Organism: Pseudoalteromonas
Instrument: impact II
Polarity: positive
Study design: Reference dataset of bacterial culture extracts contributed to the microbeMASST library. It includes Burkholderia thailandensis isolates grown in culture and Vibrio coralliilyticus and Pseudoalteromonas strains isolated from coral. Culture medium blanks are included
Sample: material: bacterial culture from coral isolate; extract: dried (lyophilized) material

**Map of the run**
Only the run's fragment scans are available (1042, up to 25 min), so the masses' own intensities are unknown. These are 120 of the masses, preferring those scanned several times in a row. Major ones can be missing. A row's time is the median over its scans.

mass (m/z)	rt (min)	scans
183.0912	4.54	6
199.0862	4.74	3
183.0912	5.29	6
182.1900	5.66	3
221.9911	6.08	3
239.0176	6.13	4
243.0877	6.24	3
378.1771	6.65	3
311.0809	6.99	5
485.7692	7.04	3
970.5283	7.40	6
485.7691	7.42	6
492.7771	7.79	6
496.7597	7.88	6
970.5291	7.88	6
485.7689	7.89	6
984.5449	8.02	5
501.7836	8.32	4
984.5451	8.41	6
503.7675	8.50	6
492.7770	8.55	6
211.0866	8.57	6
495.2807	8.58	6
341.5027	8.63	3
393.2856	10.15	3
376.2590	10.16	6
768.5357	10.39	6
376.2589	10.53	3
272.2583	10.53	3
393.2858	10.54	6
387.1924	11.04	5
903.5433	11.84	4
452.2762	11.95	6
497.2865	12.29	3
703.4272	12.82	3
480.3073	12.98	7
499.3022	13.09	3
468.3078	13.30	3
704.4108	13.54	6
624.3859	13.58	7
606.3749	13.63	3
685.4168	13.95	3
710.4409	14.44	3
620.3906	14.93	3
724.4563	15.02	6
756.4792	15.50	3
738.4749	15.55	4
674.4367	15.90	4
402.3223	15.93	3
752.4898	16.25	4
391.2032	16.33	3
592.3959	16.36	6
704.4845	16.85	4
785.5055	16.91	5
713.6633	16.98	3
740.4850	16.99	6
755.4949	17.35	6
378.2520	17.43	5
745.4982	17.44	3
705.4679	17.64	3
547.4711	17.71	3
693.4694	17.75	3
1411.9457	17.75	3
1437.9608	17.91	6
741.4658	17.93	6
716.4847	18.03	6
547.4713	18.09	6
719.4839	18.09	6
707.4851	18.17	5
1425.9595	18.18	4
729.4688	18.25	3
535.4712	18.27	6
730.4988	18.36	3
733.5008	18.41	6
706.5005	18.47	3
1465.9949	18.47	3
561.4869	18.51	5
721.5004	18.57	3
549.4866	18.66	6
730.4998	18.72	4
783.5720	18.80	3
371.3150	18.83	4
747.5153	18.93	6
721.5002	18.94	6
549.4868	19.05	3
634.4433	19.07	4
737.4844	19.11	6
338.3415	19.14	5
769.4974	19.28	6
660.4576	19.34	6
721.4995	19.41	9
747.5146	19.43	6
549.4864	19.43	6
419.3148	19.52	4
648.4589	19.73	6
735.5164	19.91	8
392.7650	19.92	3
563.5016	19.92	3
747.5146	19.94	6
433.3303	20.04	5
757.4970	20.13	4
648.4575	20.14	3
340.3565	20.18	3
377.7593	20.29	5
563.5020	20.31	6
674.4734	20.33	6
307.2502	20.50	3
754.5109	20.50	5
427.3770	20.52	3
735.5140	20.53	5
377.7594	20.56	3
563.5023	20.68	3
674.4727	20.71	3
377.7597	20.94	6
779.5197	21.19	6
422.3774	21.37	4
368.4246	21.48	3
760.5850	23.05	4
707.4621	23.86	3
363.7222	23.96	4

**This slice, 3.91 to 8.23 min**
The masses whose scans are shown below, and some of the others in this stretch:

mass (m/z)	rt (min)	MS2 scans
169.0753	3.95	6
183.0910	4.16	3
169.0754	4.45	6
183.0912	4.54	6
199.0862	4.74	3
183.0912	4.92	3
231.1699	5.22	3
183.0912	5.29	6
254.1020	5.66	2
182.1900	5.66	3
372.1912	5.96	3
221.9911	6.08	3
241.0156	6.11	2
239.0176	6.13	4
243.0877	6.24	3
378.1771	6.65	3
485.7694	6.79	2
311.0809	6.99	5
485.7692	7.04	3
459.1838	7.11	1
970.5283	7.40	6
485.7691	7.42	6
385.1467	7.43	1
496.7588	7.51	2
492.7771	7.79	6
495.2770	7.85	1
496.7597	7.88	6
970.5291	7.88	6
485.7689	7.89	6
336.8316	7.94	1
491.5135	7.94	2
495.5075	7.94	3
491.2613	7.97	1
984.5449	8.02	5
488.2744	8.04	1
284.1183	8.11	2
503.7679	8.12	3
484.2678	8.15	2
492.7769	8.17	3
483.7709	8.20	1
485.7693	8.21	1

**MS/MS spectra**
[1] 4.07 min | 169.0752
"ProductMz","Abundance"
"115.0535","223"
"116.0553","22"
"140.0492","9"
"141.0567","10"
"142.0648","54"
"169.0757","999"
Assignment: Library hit: Norharman; C11H8N2; [M+H]+; c1ccc2c(c1)[nH]c1cnccc12. The spectrum does not separate it from Carboline (c1ccc2c(c1)[nH]c1ncccc12).
Peaks:
169.0757 precursor
142.0648 C10H8N+ (loss of HCN)
140.0492 C10H6N+ (loss of CH3N)
115.0535 C9H7+ (loss of C2H2N2)

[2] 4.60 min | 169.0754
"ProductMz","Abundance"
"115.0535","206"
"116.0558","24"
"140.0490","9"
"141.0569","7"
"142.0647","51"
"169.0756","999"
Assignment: [M+H]+ of Norharman (C11H8N2); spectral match. c1ccc2c(c1)[nH]c1cnccc12 Ambiguous: Carboline (c1ccc2c(c1)[nH]c1ncccc12) fits too.
Peaks:
169.0756 precursor
142.0647 C10H8N+ (loss of HCN)
140.0490 C10H6N+ (loss of CH3N)
115.0535 C9H7+ (loss of C2H2N2)

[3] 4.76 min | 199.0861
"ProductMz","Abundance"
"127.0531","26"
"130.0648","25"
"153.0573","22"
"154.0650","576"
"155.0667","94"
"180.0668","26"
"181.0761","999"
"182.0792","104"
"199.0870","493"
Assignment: Likely formula C12H10N2O ([M+H]+, ion C12H11N2O+).
Chance of each structure for C12H10N2O [M+H]+:
OCc1nccc2c1[nH]c1ccccc12 17%
9H-pyrido[3,4-b]indol-3-ylmethanol, OCc1cc2c(cn1)[nH]c1ccccc12 6%
not listed 77%
Peaks:
199.0870 precursor
181.0761 C12H9N2+ (loss of H2O)
154.0650 C11H8N+ (loss of CH3NO)

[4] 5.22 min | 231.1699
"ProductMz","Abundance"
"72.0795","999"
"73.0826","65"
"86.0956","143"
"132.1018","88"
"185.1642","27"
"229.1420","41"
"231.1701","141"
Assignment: Likely formula C11H22N2O3 ([M+H]+, ion C11H23N2O3+). Class: Carboxylic acids and derivatives. A better scan would help confirm this.
Peaks:
231.1701 precursor
132.1018 C6H14NO2+ (loss of C5H9NO)
86.0956 C5H12N+
72.0795 C4H10N+

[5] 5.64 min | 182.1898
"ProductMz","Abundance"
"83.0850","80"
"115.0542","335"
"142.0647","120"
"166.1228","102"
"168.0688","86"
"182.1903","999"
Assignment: Composition C12H24N+; not identified further.

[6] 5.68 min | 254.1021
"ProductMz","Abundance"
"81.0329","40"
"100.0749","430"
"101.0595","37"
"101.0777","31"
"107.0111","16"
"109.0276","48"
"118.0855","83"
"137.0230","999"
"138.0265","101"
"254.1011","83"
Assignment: Likely formula C12H15NO5 ([M+H]+, ion C12H16NO5+).
Chance of each structure for C12H15NO5 [M+H]+:
5-[(2,3-dihydroxybenzoyl)amino]pentanoic acid, O=C(O)CCCCNC(=O)c1cccc(O)c1O 18%
not listed 82%
Peaks:
254.1011 precursor
137.0230 C7H5O3+
118.0855 C5H12NO2+
109.0276 C6H5O2+
100.0749 C5H10NO+
81.0329 C5H5O+

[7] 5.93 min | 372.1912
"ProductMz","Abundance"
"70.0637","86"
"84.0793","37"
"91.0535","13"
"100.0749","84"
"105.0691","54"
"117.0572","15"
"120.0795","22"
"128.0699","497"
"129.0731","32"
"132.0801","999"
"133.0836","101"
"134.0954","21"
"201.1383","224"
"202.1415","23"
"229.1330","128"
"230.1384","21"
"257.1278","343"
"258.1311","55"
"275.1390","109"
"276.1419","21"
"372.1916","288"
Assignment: Likely formula C20H25N3O4 ([M+H]+, ion C20H26N3O4+). Class: Carboxylic acids and derivatives.
Peaks:
372.1916 precursor
275.1390 C15H19N2O3+ (loss of C5H7NO)
257.1278 C15H17N2O2+
229.1330 C14H17N2O+
201.1383 C13H17N2+
132.0801 C9H10N+
128.0699 C6H10NO2+
105.0691 C8H9+
100.0749 C5H10NO+

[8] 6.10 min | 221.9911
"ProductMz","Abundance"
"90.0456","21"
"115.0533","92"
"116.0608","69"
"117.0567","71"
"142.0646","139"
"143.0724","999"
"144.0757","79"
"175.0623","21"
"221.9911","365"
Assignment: Likely formula C10H8BrN ([M+H]+, ion C10H9BrN+).
Peaks:
221.9911 precursor
143.0724 C10H9N+•
142.0646 C10H8N+ (loss of HBr)
115.0533 C9H7+

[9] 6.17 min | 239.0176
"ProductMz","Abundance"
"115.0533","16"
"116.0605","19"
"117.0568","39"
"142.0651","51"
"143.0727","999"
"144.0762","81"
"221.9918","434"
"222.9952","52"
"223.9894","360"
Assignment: Comes out with scan 8, and the two masses fit one molecule, C10H8BrN, as [M+H]+ there and [M+NH4]+ here. The ion is then C10H12BrN2+.
Peaks:
143.0727 C10H9N+•

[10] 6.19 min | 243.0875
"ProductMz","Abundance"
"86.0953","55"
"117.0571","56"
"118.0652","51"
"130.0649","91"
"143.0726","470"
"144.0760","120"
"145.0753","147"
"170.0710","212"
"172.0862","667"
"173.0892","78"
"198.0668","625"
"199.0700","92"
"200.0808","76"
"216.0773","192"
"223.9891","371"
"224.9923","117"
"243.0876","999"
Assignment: [M+H]+ of C12H10N4O2; best candidate, uncertain: lumichrome, Cc1cc2nc3[nH]c(=O)[nH]c(=O)c3nc2cc1C.

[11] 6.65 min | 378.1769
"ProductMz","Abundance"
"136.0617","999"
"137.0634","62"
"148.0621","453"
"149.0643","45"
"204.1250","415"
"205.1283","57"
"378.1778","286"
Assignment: Likely formula C17H23N5O5 ([M+H]+, ion C17H24N5O5+).
Chance of each structure for C17H23N5O5 [M+H]+:
CC(=O)OCC1OC(n2cnc3c(NCC=C(C)C)ncnc32)C(O)C1O (in silico) 18%
not listed 82%
Peaks:
378.1778 precursor
204.1250 C12H16N2O+•
136.0617 C5H6N5+

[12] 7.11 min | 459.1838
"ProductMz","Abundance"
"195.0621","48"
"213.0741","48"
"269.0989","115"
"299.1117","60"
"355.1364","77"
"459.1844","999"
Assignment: Tentatively CC(O)CC(=O)OC(C)CC(=O)OC(C)CC(=O)OC(C)CC(=O)OCC(O)CO or a related isomer (C19H32O11, [M+Na]+). Class: Carboxylic acids and derivatives.
Chance of each structure for C19H32O11 [M+Na]+:
CC(O)CC(=O)OC(C)CC(=O)OC(C)CC(=O)OC(C)CC(=O)OCC(O)CO 39%
not listed 61%
Peaks:
459.1844 precursor
299.1117 C14H19O7+
269.0989 C11H18NaO6+
213.0741 C10H13O5+
195.0621 C8H12NaO4+

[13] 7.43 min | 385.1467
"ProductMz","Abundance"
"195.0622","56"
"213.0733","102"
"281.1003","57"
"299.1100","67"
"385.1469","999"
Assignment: [M+Na]+ of C16H26O9, probably CC(O)CC(=O)OC(C)CC(=O)OC(C)CC(=O)OC(C)CC(=O)O. Class: Carboxylic acids and derivatives.
Chance of each structure for C16H26O9 [M+Na]+:
CC(O)CC(=O)OC(C)CC(=O)OC(C)CC(=O)OC(C)CC(=O)O 78%
not listed 22%
Peaks:
385.1469 precursor
281.1003 C14H17O6+
213.0733 C8H14NaO5+
195.0622 C8H12NaO4+

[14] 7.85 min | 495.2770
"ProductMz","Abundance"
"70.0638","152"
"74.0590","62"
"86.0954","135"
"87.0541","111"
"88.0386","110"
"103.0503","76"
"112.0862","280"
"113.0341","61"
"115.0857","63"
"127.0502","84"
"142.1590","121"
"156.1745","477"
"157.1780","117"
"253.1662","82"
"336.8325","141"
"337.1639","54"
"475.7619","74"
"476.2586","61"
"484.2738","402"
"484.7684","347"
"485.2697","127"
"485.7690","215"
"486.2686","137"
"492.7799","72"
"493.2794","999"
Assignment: Fragments with one fitting formula: 156.1745 C10H22N+, 142.1590 C9H20N+, 115.0857 C5H11N2O+, 113.0341 C4H5N2O2+, 112.0862 C5H10N3+, 88.0386 C3H6NO2+, 87.0541 C3H7N2O+, 86.0954 C5H12N+, 74.0590 C3H8NO+.

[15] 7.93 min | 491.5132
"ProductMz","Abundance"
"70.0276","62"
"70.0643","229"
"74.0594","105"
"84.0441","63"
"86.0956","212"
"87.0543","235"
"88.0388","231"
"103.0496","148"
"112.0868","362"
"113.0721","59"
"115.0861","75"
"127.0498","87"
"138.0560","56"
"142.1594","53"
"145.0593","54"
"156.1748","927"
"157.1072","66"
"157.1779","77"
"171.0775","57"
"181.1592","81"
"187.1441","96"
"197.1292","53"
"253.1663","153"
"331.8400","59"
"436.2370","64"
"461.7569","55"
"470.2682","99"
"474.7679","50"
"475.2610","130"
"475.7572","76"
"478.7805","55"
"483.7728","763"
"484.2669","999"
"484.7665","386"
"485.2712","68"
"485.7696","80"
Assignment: Fragments with one fitting formula: 157.1072 C6H13N4O+, 156.1748 C10H22N+, 145.0593 C5H9N2O3+, 127.0498 C5H7N2O2+, 115.0861 C5H11N2O+, 103.0496 C3H7N2O2+, 88.0388 C3H6NO2+, 87.0543 C3H7N2O+, 86.0956 C5H12N+, 84.0441 C4H6NO+, 74.0594 C3H8NO+, 70.0643 C4H8N+, 70.0276 C3H4NO+. Possible markers: 86.0956 (leucine or isoleucine immonium), 70.0643 (proline immonium).

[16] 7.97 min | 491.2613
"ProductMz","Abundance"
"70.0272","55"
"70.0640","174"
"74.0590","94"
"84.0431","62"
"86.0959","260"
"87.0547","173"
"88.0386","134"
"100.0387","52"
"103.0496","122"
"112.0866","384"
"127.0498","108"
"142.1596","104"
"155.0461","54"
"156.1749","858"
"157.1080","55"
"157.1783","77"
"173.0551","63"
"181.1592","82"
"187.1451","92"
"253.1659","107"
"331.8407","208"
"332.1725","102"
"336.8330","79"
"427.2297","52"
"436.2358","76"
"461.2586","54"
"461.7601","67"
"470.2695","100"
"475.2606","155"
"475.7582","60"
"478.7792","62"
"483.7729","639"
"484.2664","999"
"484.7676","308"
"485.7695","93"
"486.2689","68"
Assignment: Fragments with one fitting formula: 127.0498 C5H7N2O2+, 103.0496 C3H7N2O2+, 100.0387 C4H6NO2+, 88.0386 C3H6NO2+, 87.0547 C3H7N2O+, 86.0959 C5H12N+, 84.0431 C4H6NO+, 74.0590 C3H8NO+, 70.0640 C4H8N+. Possible markers: 86.0959 (leucine or isoleucine immonium), 70.0640 (proline immonium).

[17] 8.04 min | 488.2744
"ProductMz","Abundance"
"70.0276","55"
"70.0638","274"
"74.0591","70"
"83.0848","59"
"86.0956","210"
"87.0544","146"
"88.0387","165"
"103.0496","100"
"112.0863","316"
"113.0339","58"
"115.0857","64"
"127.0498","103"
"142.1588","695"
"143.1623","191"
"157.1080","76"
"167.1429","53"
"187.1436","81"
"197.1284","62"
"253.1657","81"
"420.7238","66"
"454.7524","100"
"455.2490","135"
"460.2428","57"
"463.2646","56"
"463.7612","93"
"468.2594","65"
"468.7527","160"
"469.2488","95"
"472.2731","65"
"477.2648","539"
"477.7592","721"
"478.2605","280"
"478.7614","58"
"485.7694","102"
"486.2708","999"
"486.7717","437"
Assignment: Fragments with one fitting formula: 167.1429 C11H19O+, 142.1588 C9H20N+, 127.0498 C5H7N2O2+, 115.0857 C5H11N2O+, 113.0339 C4H5N2O2+, 112.0863 C5H10N3+, 103.0496 C3H7N2O2+, 88.0387 C3H6NO2+, 87.0544 C3H7N2O+, 86.0956 C5H12N+, 83.0848 C6H11+, 74.0591 C3H8NO+, 70.0276 C3H4NO+. Possible markers: 86.0956 (leucine or isoleucine immonium).

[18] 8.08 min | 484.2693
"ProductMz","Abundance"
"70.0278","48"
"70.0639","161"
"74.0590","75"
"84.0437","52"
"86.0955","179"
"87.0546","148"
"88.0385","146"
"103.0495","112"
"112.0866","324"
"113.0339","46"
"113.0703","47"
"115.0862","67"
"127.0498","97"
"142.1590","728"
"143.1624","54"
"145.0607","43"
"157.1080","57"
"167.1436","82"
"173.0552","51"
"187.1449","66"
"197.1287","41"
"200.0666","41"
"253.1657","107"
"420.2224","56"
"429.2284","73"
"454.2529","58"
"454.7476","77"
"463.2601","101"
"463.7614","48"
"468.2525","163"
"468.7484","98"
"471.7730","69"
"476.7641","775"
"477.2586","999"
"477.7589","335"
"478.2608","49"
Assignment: Fragments with one fitting formula: 142.1590 C9H20N+, 127.0498 C5H7N2O2+, 115.0862 C5H11N2O+, 103.0495 C3H7N2O2+, 88.0385 C3H6NO2+, 87.0546 C3H7N2O+, 86.0955 C5H12N+, 84.0437 C4H6NO+, 74.0590 C3H8NO+, 70.0639 C4H8N+. Possible markers: 86.0955 (leucine or isoleucine immonium), 70.0639 (proline immonium).

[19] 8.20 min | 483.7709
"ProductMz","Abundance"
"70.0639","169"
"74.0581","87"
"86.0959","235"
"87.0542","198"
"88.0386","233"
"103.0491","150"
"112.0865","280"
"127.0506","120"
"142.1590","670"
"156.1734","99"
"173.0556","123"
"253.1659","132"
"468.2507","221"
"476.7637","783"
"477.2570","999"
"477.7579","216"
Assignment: Fragments with one fitting formula: 156.1734 C10H22N+, 142.1590 C9H20N+, 103.0491 C3H7N2O2+, 88.0386 C3H6NO2+, 87.0542 C3H7N2O+, 86.0959 C5H12N+, 70.0639 C4H8N+. Possible markers: 86.0959 (leucine or isoleucine immonium), 70.0639 (proline immonium).

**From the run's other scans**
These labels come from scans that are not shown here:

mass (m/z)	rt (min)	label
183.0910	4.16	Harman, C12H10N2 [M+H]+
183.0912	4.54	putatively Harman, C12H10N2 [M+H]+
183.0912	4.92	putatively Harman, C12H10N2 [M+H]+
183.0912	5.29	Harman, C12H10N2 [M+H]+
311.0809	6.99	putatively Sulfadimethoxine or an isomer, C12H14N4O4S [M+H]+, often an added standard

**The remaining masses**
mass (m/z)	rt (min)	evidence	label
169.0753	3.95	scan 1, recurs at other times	putatively Norharman or an isomer, C11H8N2 [M+H]+ (perhaps background, or a peak's tail)
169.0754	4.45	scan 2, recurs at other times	putatively Norharman or an isomer, C11H8N2 [M+H]+ (perhaps background, or a peak's tail)
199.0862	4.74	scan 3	probably C12H10N2O [M+H]+
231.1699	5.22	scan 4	probably C11H22N2O3 [M+H]+
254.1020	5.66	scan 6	probably C12H15NO5 [M+H]+
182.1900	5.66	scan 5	probably C12H24N+
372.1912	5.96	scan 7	probably C20H25N3O4 [M+H]+
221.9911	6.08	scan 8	probably C10H8BrN [M+H]+
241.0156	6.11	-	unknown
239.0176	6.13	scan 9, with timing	probably [M+NH4]+ of the molecule that gives 221.9911 (C10H8BrN)
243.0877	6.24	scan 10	tentatively lumichrome, C12H10N4O2 [M+H]+
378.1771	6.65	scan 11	probably C17H23N5O5 [M+H]+
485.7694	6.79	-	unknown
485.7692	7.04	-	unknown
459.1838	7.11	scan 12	tentatively CC(O)CC(=O)OC(C)CC(=O)OC(C)CC(=O)OC(C)CC(=O)OCC(O)CO or an isomer, C19H32O11 [M+Na]+
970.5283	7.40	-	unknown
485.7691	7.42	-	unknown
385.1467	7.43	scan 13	likely CC(O)CC(=O)OC(C)CC(=O)OC(C)CC(=O)OC(C)CC(=O)O, C16H26O9 [M+Na]+
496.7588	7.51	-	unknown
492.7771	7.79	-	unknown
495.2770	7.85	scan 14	unknown
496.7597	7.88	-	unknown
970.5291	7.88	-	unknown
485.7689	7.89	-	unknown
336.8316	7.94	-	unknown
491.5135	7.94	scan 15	unknown
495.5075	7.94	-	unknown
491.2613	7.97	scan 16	unknown
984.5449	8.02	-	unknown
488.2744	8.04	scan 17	unknown
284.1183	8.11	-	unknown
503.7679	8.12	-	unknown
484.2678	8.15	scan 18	unknown
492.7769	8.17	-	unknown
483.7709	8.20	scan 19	unknown
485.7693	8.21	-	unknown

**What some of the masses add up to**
- At 6.08 min, 2 masses probably come from one molecule, C10H8BrN: 221.9911 [M+H]+ and 239.0176 [M+NH4]+.